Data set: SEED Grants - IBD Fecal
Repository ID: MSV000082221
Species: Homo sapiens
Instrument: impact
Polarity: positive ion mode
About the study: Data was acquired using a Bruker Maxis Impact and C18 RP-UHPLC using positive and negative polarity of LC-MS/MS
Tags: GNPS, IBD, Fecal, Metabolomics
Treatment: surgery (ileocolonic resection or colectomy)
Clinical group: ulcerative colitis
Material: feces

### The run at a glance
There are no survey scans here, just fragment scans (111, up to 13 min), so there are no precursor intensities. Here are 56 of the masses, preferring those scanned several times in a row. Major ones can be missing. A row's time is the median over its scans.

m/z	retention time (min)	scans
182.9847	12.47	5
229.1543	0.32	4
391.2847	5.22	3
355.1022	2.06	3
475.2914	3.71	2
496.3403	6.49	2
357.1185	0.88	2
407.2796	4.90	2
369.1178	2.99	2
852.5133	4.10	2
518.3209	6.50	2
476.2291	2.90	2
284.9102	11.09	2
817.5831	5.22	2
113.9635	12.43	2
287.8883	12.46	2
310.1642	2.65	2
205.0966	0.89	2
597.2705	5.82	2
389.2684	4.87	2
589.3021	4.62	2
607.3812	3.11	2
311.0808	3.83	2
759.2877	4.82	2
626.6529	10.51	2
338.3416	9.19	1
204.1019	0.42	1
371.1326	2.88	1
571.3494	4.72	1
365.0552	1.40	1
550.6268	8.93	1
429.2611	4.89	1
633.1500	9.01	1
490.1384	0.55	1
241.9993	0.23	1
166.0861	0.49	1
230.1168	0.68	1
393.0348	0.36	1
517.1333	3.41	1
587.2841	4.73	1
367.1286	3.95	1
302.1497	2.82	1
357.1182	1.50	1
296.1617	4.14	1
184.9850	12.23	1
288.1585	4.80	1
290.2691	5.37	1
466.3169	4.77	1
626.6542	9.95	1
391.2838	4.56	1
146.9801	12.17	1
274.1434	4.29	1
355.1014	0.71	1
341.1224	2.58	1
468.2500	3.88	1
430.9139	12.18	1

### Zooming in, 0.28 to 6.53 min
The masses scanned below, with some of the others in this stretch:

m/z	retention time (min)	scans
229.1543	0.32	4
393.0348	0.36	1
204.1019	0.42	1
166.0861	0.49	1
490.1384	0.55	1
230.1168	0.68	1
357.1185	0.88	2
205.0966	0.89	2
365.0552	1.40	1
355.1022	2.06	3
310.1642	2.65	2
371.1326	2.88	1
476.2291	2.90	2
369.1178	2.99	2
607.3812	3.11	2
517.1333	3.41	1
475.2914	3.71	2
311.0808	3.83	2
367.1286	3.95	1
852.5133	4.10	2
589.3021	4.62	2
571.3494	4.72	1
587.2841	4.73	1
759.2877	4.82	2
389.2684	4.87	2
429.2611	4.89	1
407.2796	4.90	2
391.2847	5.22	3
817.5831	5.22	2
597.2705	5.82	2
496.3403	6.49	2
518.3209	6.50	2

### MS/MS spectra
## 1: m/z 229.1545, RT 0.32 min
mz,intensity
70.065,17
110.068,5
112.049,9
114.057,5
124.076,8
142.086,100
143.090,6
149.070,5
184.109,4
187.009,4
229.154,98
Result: Composition C11H21N2O3+; not identified further.
Peaks: 229.154 precursor; 149.070 C8H9N2O+; 142.086 C7H12NO2+ (C4H9NO lost); 124.076 C7H10NO+ (C4H11NO2 lost); 70.065 C4H8N+ (C7H13NO3 lost)

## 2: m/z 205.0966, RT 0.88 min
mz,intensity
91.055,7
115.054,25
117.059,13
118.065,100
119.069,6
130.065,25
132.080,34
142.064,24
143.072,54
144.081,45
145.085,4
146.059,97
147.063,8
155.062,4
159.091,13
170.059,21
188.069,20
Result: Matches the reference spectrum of Tryptophan. Formula C11H12N2O2, ion [M+H]+, structure NC(Cc1c[nH]c2ccccc12)C(=O)O. Belongs to Organoheterocyclic compounds > Indoles and derivatives.
Peaks: 170.059 C11H8NO+ (H2O + NH3 lost); 159.091 C10H11N2+ tryptophan immonium; 146.059 C9H8NO+ (C2H5NO lost); 144.081 C10H10N+ (CH3NO2 lost); 143.072 C10H9N+•; 142.064 C10H8N+ (CH5NO2 lost); 132.080 C9H10N+ from *Cc1c[nH]c2ccccc12; 130.065 C9H8N+ indolylmethyl (quinolinium); 118.065 C8H8N+ from *c1c[nH]c2ccccc12; 115.054 C9H7+ (C2H6N2O2 lost); 91.055 C7H7+ (C4H6N2O2 lost)

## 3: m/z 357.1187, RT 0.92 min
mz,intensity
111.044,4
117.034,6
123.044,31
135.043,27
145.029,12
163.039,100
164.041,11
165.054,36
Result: Likely formula C16H20O9 ([M+H]+, ion C16H21O9+).
Peaks: 165.054 C9H9O3+ (C7H12O6 lost); 163.039 C9H7O3+ (C7H14O6 lost); 145.029 C9H5O2+; 135.043 C8H7O2+; 123.044 C7H7O2+; 117.034 C8H5O+; 111.044 C6H7O2+

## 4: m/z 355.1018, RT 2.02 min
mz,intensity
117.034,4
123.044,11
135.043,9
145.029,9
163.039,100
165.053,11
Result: Neutral formula C16H18O9 ([M+H]+); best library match Chlorogenic Acid, SMILES O(C(=O)C=Cc1ccc(O)c(O)c1)C1CC(O)(C(=O)O)CC(O)C1O. Could also be Cryptochlorogenic acid (O=C(C=Cc1ccc(O)c(O)c1)OC1C(O)CC(O)(C(=O)O)CC1O). Belongs to Organic oxygen compounds / Organooxygen compounds.
Peaks: 163.039 C9H7O3+ (C7H12O6 lost); 135.043 C8H7O2+

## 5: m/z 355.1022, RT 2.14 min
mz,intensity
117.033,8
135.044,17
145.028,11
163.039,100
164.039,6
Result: Putatively Chlorogenic Acid (C16H18O9, [M+H]+): c1(O)ccc(C=CC(=O)OC2CC(O)(C(=O)O)CC(O)C2O)cc1O Could also be Cryptochlorogenic acid (O=C(C=Cc1ccc(O)c(O)c1)OC1C(O)CC(O)(C(=O)O)CC1O). (Organooxygen compounds).
Peaks: 163.039 C9H7O3+ (C7H12O6 lost); 145.028 C9H5O2+; 135.044 C8H7O2+; 117.033 C8H5O+

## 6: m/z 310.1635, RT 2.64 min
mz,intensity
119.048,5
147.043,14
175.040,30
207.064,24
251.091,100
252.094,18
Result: [M]+, C16H24NO5, COc1cc(C=CC(=O)OCC[N+](C)(C)C)cc(OC)c1O, Sinapine [level 2]. Class: Cinnamic acids and derivatives.
Peaks: 251.091 C13H15O5+ from *CCOC(=O)C=Cc1cc(OC)c(O)c(OC)c1; 207.064 C11H11O4+ from *C(=O)C=Cc1cc(OC)c(O)c(OC)c1; 147.043 C9H7O2+ coumaroyl acylium; 119.048 C8H7O+ (C8H17NO4 lost)

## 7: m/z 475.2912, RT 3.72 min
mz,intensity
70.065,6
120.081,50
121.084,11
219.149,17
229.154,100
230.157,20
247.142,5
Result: Composition C25H39N4O5+; not identified further.
Peaks: 229.154 C11H21N2O3+; 219.149 C13H19N2O+; 120.081 C8H10N+; 70.065 C4H8N+

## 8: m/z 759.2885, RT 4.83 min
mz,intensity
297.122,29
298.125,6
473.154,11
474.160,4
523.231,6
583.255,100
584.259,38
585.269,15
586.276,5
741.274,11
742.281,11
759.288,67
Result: Likely formula C39H42N4O12 ([M+H]+, ion C39H43N4O12+). Class: Tetrapyrroles and derivatives.
Peaks: 759.288 precursor; 742.281 C39H42N4O11+•; 741.274 C39H41N4O11+ (H2O lost); 583.255 C33H35N4O6+ (C6H8O6 lost); 474.160 C20H28NO12+; 473.154 C23H25N2O9+; 297.122 C17H17N2O3+

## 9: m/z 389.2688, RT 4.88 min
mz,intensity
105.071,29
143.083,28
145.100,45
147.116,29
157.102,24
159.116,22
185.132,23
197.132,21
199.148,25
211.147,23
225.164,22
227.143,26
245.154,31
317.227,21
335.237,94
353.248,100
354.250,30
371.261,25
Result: Putatively 3alpha,6beta,7beta,12alpha-Tetrahydroxy-5beta-cholan-24-oic Acid (C24H40O6, [M+H-2H2O]+): CC12CCC(O)CC1C(O)C(O)C1C2CC(O)C2(C)C(C(C)CCC(=O)O)CCC12 Could also be 1beta-Hydroxycholic acid (CC(CCC(=O)O)C1CCC2C3C(O)CC4CC(O)CC(O)C4(C)C3CC(O)C12C). Compound class: Lipids and lipid-like molecules / Steroids and steroid derivatives.
Peaks: 353.248 C24H33O2+ (2 H2O lost); 335.237 C24H31O+ (3 H2O lost); 317.227 C24H29+; 245.154 C16H21O2+ (C8H16O2 lost); 227.143 C16H19O+ (C8H18O3 lost); 225.164 C17H21+ (C7H16O4 lost); 199.148 C15H19+ (C9H18O4 lost); 197.132 C15H17+ (C9H20O4 lost); 185.132 C14H17+; 159.116 C12H15+; 147.116 C11H15+; 145.100 C11H13+

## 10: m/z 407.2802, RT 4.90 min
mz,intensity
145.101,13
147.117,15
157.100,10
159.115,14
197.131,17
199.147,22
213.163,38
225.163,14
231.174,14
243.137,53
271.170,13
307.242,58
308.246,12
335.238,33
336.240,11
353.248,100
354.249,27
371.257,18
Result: Comes out with scan 9, and the two masses fit one molecule, C24H40O6, as [M+H-2H2O]+ there and [M+H-H2O]+ here. Without that clue: 3-alpha-7-beta-12-keto, C24H38O5, [M+H]+, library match (level 2). SMILES CC(CCC(=O)O)C1CCC2C3C(O)CC4CC(O)CCC4(C)C3CC(=O)C12C. Belongs to Steroids and steroid derivatives.
Peaks: 353.248 C24H33O2+ (3 H2O lost); 307.242 C23H31+; 231.174 C16H23O+ (C8H16O4 lost); 213.163 C16H21+ (C8H18O5 lost); 197.131 C15H17+; 147.117 C11H15+; 145.101 C11H13+

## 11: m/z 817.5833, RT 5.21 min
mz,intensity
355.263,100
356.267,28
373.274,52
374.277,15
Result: Composition C48H81O10+; not identified further. Class: Steroids and steroid derivatives.
Peaks: 373.274 C24H37O3+; 355.263 C24H35O2+

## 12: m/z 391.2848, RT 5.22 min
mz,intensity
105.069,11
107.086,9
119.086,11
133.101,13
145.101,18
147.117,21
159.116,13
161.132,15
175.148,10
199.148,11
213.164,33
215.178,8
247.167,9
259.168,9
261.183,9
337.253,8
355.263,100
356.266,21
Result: Putatively cholic acid (C24H40O5, [M+H-H2O]+): CC(CCC(=O)O)C1CCC2C3C(O)CC4CC(O)CCC4(C)C3CC(O)C12C. Class: Steroids and steroid derivatives.
Peaks: 355.263 C24H35O2+ (2 H2O lost); 337.253 C24H33O+ (3 H2O lost); 261.183 C17H25O2+ (C7H14O2 lost); 259.168 C17H23O2+ (C7H16O2 lost); 213.164 C16H21+ (C8H18O4 lost); 199.148 C15H19+ (C9H20O4 lost); 175.148 C13H19+; 161.132 C12H17+; 159.116 C12H15+; 147.117 C11H15+; 145.101 C11H13+; 133.101 C10H13+; 119.086 C9H11+; 107.086 C8H11+; 105.069 C8H9+

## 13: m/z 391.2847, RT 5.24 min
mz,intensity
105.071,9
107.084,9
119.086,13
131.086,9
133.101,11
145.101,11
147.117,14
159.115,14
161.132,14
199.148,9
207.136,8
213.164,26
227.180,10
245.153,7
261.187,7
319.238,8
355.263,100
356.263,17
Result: [M+H-H2O]+ of cholic acid (C24H40O5); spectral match. C1CC(C(C)CCC(=O)O)C2(C)C(O)CC3C(C(O)CC4CC(O)CCC43C)C12 The spectrum does not separate it from Cygnocholic acid (CC(CCC(=O)O)C1CC(O)C2C3C(O)CC4CC(O)CCC4(C)C3CCC12C). Belongs to Lipids and lipid-like molecules > Steroids and steroid derivatives.
Peaks: 355.263 C24H35O2+ (2 H2O lost); 245.153 C16H21O2+ (C8H18O2 lost); 213.164 C16H21+ (C8H18O4 lost); 199.148 C15H19+ (C9H20O4 lost); 161.132 C12H17+; 147.117 C11H15+; 145.101 C11H13+; 133.101 C10H13+; 131.086 C10H11+; 119.086 C9H11+

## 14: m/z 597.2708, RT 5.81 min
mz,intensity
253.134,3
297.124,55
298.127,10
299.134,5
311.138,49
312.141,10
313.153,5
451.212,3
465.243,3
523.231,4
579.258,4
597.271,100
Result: Likely formula C34H36N4O6 ([M+H]+, ion C34H37N4O6+). Class: Tetrapyrroles and derivatives.
Structure candidates for C34H36N4O6 [M+H]+, most likely first: C=CC1=C(C)C(C=c2[nH]c(=Cc3[nH]c(C=C4NC(=O)C(C)=C4C=C)c(C)c3CCC(=O)O)c(CCC(=O)OC)c2C)=NC1=O (in silico) (5%); C=CC1=C(C)C(C=c2[nH]c(=Cc3[nH]c(C=C4NC(=O)C(C)=C4C=C)c(C)c3CCC(=O)OC)c(CCC(=O)O)c2C)=NC1=O (in silico) (5%); none of these (90%)
Peaks: 597.271 precursor; 579.258 C34H35N4O5+ (H2O lost); 523.231 C31H31N4O4+ (C3H6O2 lost); 465.243 C32H33O3+ (C2H4N4O3 lost); 451.212 C28H27N4O2+ (C6H10O4 lost); 311.138 C18H19N2O3+; 299.134 C12H19N4O5+; 297.124 C20H15N3+•; 253.134 C16H17N2O+

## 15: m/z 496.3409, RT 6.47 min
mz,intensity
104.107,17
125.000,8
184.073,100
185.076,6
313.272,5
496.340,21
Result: LPC 16:0, C24H50NO7P, [M+H]+; lysophosphatidylcholine by its class-specific fragments.
Peaks: 496.340 precursor; 313.272 C19H37O3+ (C5H14NO4P lost); 184.073 C5H15NO4P+; 125.000 C2H6O4P+; 104.107 C5H14NO+

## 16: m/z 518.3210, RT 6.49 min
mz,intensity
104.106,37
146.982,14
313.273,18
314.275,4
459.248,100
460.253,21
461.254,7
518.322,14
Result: Comes out with scan 15, and the two masses fit one molecule, C24H50NO7P, as [M+H]+ there and [M+Na]+ here. Tentative: LPC 16:0 (C24H50NO7P, [M+Na]+). Class: lysophosphatidylcholine.
Peaks: 518.322 precursor; 459.248 C21H41NaO7P+ (C3H9N lost); 313.273 C19H37O3+; 146.982 C2H5NaO4P+; 104.106 C5H14NO+

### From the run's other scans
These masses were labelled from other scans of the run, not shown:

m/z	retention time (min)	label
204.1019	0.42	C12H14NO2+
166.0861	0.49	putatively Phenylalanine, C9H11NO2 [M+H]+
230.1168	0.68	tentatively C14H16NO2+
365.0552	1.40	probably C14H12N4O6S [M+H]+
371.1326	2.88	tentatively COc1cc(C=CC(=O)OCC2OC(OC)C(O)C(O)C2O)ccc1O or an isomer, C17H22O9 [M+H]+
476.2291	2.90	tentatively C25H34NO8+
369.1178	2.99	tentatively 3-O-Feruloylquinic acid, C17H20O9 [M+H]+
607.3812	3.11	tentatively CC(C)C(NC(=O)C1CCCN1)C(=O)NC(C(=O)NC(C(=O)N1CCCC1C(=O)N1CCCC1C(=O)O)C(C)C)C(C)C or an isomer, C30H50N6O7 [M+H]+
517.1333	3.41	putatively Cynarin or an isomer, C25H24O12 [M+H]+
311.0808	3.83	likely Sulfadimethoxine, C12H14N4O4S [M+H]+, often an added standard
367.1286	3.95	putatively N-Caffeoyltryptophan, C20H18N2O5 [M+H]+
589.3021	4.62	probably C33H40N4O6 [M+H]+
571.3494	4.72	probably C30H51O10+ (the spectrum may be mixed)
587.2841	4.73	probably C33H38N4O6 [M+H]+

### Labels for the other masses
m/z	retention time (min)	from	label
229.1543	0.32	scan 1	C11H21N2O3+
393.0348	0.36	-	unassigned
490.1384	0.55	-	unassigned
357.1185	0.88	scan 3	probably C16H20O9 [M+H]+
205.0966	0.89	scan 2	putatively Tryptophan, C11H12N2O2 [M+H]+
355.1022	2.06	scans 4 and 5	putatively Chlorogenic Acid or an isomer, C16H18O9 [M+H]+
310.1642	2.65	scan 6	putatively Sinapine, C16H24NO5 [M]+
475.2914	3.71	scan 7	C25H39N4O5+
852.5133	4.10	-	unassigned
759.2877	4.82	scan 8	probably C39H42N4O12 [M+H]+
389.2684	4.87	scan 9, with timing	putatively 3alpha,6beta,7beta,12alpha-Tetrahydroxy-5beta-cholan-24-oic Acid or an isomer, C24H40O6 [M+H-2H2O]+, though it may just be [M+H-H2O]+ of the molecule that gives 407.2796 (putatively 3-alpha-7-beta-12-keto)
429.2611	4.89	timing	probably [M+Na]+ of the molecule that gives 407.2796 (putatively 3-alpha-7-beta-12-keto)
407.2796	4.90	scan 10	putatively 3-alpha-7-beta-12-keto, C24H38O5 [M+H]+
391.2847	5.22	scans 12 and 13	putatively cholic acid, C24H40O5 [M+H-H2O]+
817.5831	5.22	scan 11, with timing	probably [2M+H]+ of the molecule that gives 391.2847 (putatively cholic acid)
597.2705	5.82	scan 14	probably C34H36N4O6 [M+H]+
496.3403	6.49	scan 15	LPC 16:0, C24H50NO7P [M+H]+
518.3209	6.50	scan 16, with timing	probably [M+Na]+ of the molecule that gives 496.3403 (LPC 16:0)

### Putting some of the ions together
- At 4.90 min, 2 masses probably come from one molecule, putatively 3-alpha-7-beta-12-keto (C24H38O5): 407.2796 [M+H]+ and 429.2611 [M+Na]+.
- At 5.22 min, 2 masses probably come from one molecule, putatively cholic acid (C24H40O5): 391.2847 [M+H-H2O]+ and 817.5831 [2M+H]+.
- At 6.49 min, 2 masses probably come from one molecule, LPC 16:0 (C24H50NO7P): 496.3403 [M+H]+ and 518.3209 [M+Na]+.